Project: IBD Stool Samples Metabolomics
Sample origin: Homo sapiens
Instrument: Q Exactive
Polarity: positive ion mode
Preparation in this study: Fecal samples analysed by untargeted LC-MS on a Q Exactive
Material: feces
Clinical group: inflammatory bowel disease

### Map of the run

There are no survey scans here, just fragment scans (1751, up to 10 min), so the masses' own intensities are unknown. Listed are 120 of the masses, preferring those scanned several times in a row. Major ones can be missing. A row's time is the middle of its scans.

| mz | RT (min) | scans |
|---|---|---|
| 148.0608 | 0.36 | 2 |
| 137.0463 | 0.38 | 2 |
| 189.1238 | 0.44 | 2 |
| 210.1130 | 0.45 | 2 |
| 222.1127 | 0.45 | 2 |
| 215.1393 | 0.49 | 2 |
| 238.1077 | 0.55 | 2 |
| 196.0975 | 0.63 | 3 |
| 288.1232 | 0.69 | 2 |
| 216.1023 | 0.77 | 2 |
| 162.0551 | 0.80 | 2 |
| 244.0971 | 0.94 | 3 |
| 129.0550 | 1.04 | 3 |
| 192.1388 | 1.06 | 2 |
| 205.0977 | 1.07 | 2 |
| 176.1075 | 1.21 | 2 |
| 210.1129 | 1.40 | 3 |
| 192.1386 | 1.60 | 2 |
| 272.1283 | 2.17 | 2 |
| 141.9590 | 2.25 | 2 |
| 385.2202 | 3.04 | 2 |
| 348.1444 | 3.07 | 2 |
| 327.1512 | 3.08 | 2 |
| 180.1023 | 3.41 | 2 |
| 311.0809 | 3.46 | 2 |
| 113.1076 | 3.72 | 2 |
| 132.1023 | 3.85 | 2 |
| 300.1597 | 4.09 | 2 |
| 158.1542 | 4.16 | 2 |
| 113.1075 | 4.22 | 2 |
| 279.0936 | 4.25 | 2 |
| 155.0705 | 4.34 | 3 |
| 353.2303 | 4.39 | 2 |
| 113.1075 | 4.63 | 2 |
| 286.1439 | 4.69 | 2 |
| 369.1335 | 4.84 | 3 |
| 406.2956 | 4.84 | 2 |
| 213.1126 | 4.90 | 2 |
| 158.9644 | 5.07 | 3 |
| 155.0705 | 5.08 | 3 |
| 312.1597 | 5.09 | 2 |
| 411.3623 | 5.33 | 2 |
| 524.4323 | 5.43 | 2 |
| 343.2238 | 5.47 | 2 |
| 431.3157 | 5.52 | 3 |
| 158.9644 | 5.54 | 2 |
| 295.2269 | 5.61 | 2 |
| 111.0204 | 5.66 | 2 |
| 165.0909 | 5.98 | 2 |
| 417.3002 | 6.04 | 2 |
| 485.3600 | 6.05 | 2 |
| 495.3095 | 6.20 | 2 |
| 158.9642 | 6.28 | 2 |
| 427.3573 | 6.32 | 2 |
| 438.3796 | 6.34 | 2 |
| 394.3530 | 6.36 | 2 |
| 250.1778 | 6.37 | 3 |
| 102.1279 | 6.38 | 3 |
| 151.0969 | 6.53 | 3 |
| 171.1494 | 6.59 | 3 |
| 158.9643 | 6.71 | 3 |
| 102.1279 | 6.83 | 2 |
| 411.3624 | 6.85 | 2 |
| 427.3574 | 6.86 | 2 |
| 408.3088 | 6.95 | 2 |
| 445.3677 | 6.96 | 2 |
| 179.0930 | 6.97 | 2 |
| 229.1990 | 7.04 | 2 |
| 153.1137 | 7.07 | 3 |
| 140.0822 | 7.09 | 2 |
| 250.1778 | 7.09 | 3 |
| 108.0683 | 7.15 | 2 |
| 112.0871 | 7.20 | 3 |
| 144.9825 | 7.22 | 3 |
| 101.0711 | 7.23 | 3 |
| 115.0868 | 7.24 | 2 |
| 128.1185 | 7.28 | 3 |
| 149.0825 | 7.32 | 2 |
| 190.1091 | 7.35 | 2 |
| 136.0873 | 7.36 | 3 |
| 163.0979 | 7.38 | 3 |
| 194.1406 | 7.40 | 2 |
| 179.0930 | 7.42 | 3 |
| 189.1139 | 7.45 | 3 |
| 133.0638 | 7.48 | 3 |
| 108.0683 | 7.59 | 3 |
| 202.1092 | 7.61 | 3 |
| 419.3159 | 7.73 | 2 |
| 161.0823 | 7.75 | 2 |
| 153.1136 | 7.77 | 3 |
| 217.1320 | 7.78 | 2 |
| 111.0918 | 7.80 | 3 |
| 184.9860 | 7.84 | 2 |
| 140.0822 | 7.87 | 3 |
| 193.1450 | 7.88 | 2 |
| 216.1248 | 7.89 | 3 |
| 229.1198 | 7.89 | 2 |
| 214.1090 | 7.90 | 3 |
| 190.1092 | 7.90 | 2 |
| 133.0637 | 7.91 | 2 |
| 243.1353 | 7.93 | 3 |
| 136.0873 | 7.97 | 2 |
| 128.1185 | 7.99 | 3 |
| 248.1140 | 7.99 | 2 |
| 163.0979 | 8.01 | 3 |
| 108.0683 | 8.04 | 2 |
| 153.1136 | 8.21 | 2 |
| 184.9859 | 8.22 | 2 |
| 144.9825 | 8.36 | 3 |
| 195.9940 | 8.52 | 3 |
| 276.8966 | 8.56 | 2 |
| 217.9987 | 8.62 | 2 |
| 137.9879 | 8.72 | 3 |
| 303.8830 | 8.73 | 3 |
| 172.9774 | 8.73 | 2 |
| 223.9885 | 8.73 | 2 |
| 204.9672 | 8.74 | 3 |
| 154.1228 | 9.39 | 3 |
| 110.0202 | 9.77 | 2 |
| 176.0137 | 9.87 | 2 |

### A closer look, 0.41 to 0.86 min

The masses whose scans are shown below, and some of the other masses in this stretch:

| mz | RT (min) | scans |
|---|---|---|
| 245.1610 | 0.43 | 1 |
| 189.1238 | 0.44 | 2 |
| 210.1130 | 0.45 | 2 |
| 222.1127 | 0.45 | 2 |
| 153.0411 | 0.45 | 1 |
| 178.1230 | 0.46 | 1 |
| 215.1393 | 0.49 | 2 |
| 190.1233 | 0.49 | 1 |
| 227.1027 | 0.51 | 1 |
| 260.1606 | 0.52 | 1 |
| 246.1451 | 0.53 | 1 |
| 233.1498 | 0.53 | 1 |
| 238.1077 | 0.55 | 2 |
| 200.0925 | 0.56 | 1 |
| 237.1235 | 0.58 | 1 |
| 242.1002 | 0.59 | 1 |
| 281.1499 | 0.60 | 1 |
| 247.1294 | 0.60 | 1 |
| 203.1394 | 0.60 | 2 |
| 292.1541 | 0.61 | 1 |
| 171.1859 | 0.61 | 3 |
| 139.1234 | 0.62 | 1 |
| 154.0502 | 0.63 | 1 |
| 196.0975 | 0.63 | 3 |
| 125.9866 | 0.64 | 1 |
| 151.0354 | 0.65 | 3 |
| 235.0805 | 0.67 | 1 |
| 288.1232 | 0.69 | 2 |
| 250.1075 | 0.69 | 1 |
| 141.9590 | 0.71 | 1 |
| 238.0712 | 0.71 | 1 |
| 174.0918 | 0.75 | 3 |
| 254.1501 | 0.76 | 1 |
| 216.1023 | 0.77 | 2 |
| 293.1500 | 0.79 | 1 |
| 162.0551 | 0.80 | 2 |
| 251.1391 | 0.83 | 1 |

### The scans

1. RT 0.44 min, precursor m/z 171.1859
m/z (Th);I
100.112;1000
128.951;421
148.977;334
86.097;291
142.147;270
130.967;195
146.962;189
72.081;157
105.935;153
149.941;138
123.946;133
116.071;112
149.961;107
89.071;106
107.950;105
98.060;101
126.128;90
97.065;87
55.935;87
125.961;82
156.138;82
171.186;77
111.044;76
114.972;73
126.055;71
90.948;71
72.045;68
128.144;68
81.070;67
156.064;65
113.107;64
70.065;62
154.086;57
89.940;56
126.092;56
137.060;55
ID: C10H23N2+; most likely C10H22N2 as [M+H]+. No structure assigned. Some main peaks are unassigned, so the spectrum may be mixed.

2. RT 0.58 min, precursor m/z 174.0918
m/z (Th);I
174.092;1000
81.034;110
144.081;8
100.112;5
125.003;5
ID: The ion is C11H12NO+. (p = 0.93).
Peaks: 81.034 = C5H5O+ loss of C6H7N | 144.081 = C10H10N+ loss of CH2O | 174.092 = C11H12NO+ precursor

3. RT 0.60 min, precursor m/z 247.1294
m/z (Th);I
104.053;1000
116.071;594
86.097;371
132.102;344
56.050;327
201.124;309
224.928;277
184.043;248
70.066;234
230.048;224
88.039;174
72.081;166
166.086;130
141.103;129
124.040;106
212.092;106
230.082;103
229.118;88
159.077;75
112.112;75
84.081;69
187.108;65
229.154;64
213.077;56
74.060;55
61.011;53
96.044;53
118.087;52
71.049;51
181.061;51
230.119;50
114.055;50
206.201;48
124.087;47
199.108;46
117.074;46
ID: The ion is C10H19N2O5+. (p = 1.00). Likely class: Carboxylic acids and derivatives.
Peaks: 56.050 = C3H6N+ | 70.066 = C4H8N+ | 71.049 = C4H7O+ | 72.081 = C4H10N+ | 74.060 = C3H8NO+ | 84.081 = C5H10N+ | 86.097 = C5H12N+ | 88.039 = C3H6NO2+ | 96.044 = C5H6NO+ | 112.112 = C7H14N+ | 114.055 = C5H8NO2+ | 116.071 = C5H10NO2+ | 118.087 = C5H12NO2+ | 124.040 = C6H6NO2+ | 132.102 = C6H14NO2+ | 141.103 = C7H13N2O+ | 159.077 = C6H11N2O3+ loss of C4H8O2 | 166.086 = C9H12NO2+ | 181.061 = C8H9N2O3+ | 187.108 = C8H15N2O3+ loss of C2H4O2 | 199.108 = C9H15N2O3+ loss of CH4O2 | 201.124 = C9H17N2O3+ loss of CH2O2 | 212.092 = C10H14NO4+ loss of H2O + NH3 | 229.118 = C10H17N2O4+ loss of H2O

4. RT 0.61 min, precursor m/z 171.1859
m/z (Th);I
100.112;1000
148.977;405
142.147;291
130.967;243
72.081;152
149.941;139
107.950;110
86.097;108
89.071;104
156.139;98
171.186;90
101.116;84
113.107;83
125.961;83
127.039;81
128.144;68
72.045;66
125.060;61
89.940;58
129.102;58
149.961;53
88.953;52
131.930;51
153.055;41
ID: C10H23N2+; most likely C10H22N2 as [M+H]+. No structure assigned. (p = 0.86).
Chance of each structure for C10H22N2 [M+H]+: 17% N,N,N',N'-tetraethylethene-1,2-diamine, CCN(C=CN(CC)CC)CC | 83% other
Peaks: 72.081 = C4H10N+ loss of C6H13N | 86.097 = C5H12N+ loss of C5H11N | 100.112 = C6H14N+ loss of C4H9N | 113.107 = C6H13N2+ loss of C4H10 | 128.144 = C8H18N+ loss of C2H5N | 171.186 = C10H23N2+ precursor

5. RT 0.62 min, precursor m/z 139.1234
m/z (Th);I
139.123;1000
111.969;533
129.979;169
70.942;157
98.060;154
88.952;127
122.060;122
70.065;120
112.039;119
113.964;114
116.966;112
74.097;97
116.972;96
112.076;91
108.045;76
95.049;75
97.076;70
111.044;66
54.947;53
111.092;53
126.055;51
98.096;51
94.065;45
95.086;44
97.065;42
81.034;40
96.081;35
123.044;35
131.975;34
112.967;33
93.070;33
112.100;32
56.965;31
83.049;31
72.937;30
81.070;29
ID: Best ion formula, uncertain: C8H15N2+. This spectrum alone may not be enough to confirm it. Some main peaks are unassigned, so the spectrum may be mixed.

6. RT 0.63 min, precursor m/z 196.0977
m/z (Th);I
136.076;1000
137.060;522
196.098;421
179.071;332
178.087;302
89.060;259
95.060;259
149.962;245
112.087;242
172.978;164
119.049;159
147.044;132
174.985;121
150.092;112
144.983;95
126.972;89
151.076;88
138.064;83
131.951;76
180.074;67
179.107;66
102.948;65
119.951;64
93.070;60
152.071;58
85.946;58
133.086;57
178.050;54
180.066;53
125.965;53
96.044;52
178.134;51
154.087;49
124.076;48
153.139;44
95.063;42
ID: Best ion formula, uncertain: C10H14NO3+. (p = 0.78).
Chance of each structure for C10H13NO3 [M+H]+: 26% Tyrosine methyl ester, COC(=O)C(N)Cc1ccc(O)cc1 | 74% other
Peaks: 89.060 = C4H9O2+ | 93.070 = C7H9+ | 96.044 = C5H6NO+ | 119.049 = C8H7O+ loss of C2H7NO2 | 124.076 = C7H10NO+ loss of C3H4O2 | 136.076 = C8H10NO+ loss of C2H4O2 | 137.060 = C8H9O2+ loss of C2H5NO | 147.044 = C9H7O2+ | 150.092 = C9H12NO+ loss of CH2O2 | 151.076 = C9H11O2+ loss of CH3NO | 152.071 = C8H10NO2+ loss of C2H4O | 154.087 = C8H12NO2+ loss of C2H2O | 178.087 = C10H12NO2+ loss of H2O | 179.071 = C10H11O3+ loss of NH3 | 180.066 = C9H10NO3+ loss of CH4 | 196.098 = C10H14NO3+ precursor

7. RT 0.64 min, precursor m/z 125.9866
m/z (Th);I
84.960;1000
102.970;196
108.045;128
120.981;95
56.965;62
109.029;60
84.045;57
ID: Probably not a sample metabolite as such: calcium adduct ion, CaC3H4NO2+. (p = 0.65)

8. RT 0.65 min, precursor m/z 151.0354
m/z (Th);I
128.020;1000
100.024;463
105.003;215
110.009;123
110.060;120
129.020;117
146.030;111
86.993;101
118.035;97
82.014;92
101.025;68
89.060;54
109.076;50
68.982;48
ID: Probably not a sample metabolite as such: magnesium adduct ion, MgC5H7N2O2+. (p = 0.79)

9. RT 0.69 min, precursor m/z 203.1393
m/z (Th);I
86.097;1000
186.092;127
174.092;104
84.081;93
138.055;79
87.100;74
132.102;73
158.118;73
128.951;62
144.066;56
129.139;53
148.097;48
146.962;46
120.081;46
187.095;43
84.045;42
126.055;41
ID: C9H19N2O3+; most likely C9H18N2O3 as [M+H]+. No structure assigned. (p = 0.81).
Chance of each structure for C9H18N2O3 [M+H]+: 11% Leu-ala, CC(C)CC(N)C(=O)NC(C)C(=O)O | 6% Ala-Ile, CCC(C)C(NC(=O)C(C)N)C(=O)O | 4% Ala-Leu, CC(C)CC(NC(=O)C(C)N)C(=O)O | 79% other
Peaks: 84.045 = C4H6NO+ | 84.081 = C5H10N+ | 86.097 = C5H12N+ | 120.081 = C8H10N+ | 126.055 = C6H8NO2+ | 129.139 = C7H17N2+ loss of C2H2O3 | 132.102 = C6H14NO2+ loss of C3H5NO | 144.066 = C6H10NO3+ loss of C3H9N | 148.097 = C6H14NO3+ loss of C3H5N | 158.118 = C8H16NO2+ loss of CH3NO

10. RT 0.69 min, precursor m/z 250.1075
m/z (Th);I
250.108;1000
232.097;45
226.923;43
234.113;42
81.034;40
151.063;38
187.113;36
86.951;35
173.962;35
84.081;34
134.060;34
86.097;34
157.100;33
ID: Best ion formula, uncertain: C13H16NO4+. (p = 0.55).
Peaks: 81.034 = C5H5O+ | 84.081 = C5H10N+ | 86.097 = C5H12N+ | 134.060 = C8H8NO+ | 151.063 = C8H9NO2+• | 232.097 = C13H14NO3+ loss of H2O | 250.108 = C13H16NO4+ precursor

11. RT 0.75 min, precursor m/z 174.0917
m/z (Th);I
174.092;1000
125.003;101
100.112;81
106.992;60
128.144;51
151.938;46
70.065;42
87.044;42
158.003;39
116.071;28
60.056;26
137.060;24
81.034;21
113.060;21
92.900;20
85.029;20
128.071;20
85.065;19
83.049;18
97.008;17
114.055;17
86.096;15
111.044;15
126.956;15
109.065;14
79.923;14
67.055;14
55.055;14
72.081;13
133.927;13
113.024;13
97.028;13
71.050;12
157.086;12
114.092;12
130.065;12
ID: Best ion formula, uncertain: C11H12NO+. A better scan would help confirm this.

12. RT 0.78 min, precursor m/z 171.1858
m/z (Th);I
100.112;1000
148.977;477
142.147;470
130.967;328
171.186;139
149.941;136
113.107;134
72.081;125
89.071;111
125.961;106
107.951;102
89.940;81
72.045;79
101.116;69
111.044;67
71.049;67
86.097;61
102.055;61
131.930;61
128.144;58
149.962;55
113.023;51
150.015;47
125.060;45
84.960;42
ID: C10H23N2+; most likely C10H22N2 as [M+H]+. No structure assigned. (p = 0.85).
Chance of each structure for C10H22N2 [M+H]+: 17% N,N,N',N'-tetraethylethene-1,2-diamine, CCN(C=CN(CC)CC)CC | 83% other
Peaks: 72.081 = C4H10N+ loss of C6H13N | 86.097 = C5H12N+ loss of C5H11N | 100.112 = C6H14N+ loss of C4H9N | 113.107 = C6H13N2+ loss of C4H10 | 128.144 = C8H18N+ loss of C2H5N | 171.186 = C10H23N2+ precursor

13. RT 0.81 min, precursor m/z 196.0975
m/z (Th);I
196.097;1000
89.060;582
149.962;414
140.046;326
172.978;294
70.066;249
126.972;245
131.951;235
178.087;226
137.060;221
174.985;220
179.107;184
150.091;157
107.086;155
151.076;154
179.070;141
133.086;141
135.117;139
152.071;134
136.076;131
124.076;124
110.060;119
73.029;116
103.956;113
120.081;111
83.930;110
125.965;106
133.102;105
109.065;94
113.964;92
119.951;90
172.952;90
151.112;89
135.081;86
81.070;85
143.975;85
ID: Best ion formula, uncertain: C10H14NO3+.

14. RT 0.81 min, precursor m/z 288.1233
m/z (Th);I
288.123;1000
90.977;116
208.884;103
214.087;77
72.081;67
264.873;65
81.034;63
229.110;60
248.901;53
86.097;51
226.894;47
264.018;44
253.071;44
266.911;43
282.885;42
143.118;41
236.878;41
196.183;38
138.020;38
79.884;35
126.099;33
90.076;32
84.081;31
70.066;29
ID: Small ions: 143.118 C7H15N2O+, 86.097 C5H12N+, 84.081 C5H10N+, 81.034 C5H5O+, 72.081 C4H10N+, 70.066 C4H8N+. Commonly read as 86.097 (leucine or isoleucine immonium), 84.081 (lysine or pipecolate immonium), 70.066 (proline immonium), though other structures fit. No confident formula. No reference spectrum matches.

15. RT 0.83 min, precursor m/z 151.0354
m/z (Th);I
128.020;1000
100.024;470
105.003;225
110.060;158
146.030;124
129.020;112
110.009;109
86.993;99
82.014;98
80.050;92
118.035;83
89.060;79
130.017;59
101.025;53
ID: Probably not a sample metabolite as such: magnesium adduct ion, MgC5H7N2O2+. (p = 0.79)

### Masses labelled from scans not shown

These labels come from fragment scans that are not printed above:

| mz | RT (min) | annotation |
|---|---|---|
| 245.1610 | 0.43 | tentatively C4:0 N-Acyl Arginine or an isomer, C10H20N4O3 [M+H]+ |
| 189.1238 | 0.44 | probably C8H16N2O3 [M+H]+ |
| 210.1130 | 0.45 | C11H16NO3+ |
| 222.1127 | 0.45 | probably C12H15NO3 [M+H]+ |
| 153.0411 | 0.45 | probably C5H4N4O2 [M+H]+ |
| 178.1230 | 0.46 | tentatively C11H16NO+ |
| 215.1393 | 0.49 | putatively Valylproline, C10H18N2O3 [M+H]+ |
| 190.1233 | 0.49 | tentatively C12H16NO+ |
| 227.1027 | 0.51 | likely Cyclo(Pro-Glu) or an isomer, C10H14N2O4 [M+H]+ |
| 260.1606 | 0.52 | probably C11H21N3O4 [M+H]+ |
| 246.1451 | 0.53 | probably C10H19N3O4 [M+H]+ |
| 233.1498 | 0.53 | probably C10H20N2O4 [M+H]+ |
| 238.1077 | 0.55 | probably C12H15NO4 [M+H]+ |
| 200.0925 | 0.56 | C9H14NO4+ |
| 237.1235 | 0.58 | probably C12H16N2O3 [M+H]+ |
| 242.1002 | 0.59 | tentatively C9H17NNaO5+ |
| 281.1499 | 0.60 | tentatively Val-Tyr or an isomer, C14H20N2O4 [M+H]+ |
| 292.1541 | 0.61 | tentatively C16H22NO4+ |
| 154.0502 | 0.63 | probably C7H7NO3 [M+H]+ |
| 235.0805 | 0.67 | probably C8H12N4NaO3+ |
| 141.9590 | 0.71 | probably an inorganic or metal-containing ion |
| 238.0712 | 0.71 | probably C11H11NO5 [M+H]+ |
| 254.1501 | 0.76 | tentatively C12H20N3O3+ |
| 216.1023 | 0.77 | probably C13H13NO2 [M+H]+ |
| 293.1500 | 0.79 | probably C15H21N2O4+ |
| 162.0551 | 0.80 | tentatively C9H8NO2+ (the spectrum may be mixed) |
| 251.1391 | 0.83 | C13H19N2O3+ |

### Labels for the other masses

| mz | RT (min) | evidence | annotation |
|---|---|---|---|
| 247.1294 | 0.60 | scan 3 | C10H19N2O5+ |
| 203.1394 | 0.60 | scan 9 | probably C9H18N2O3 [M+H]+ |
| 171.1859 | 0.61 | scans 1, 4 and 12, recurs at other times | probably C10H22N2 [M+H]+ (the spectrum may be mixed) (perhaps background, or a peak's tail) |
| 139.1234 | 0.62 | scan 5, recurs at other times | tentatively C8H15N2+ (the spectrum may be mixed) (perhaps background, or a peak's tail) |
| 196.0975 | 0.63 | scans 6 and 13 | tentatively C10H14NO3+ |
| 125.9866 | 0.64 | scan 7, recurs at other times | probably a calcium adduct ion (perhaps background, or a peak's tail) |
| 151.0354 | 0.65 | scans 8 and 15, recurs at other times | probably a magnesium adduct ion (perhaps background, or a peak's tail) |
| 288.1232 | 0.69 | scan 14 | not assigned |
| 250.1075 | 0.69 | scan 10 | tentatively C13H16NO4+ |
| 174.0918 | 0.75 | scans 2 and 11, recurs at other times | C11H12NO+ (perhaps background, or a peak's tail) |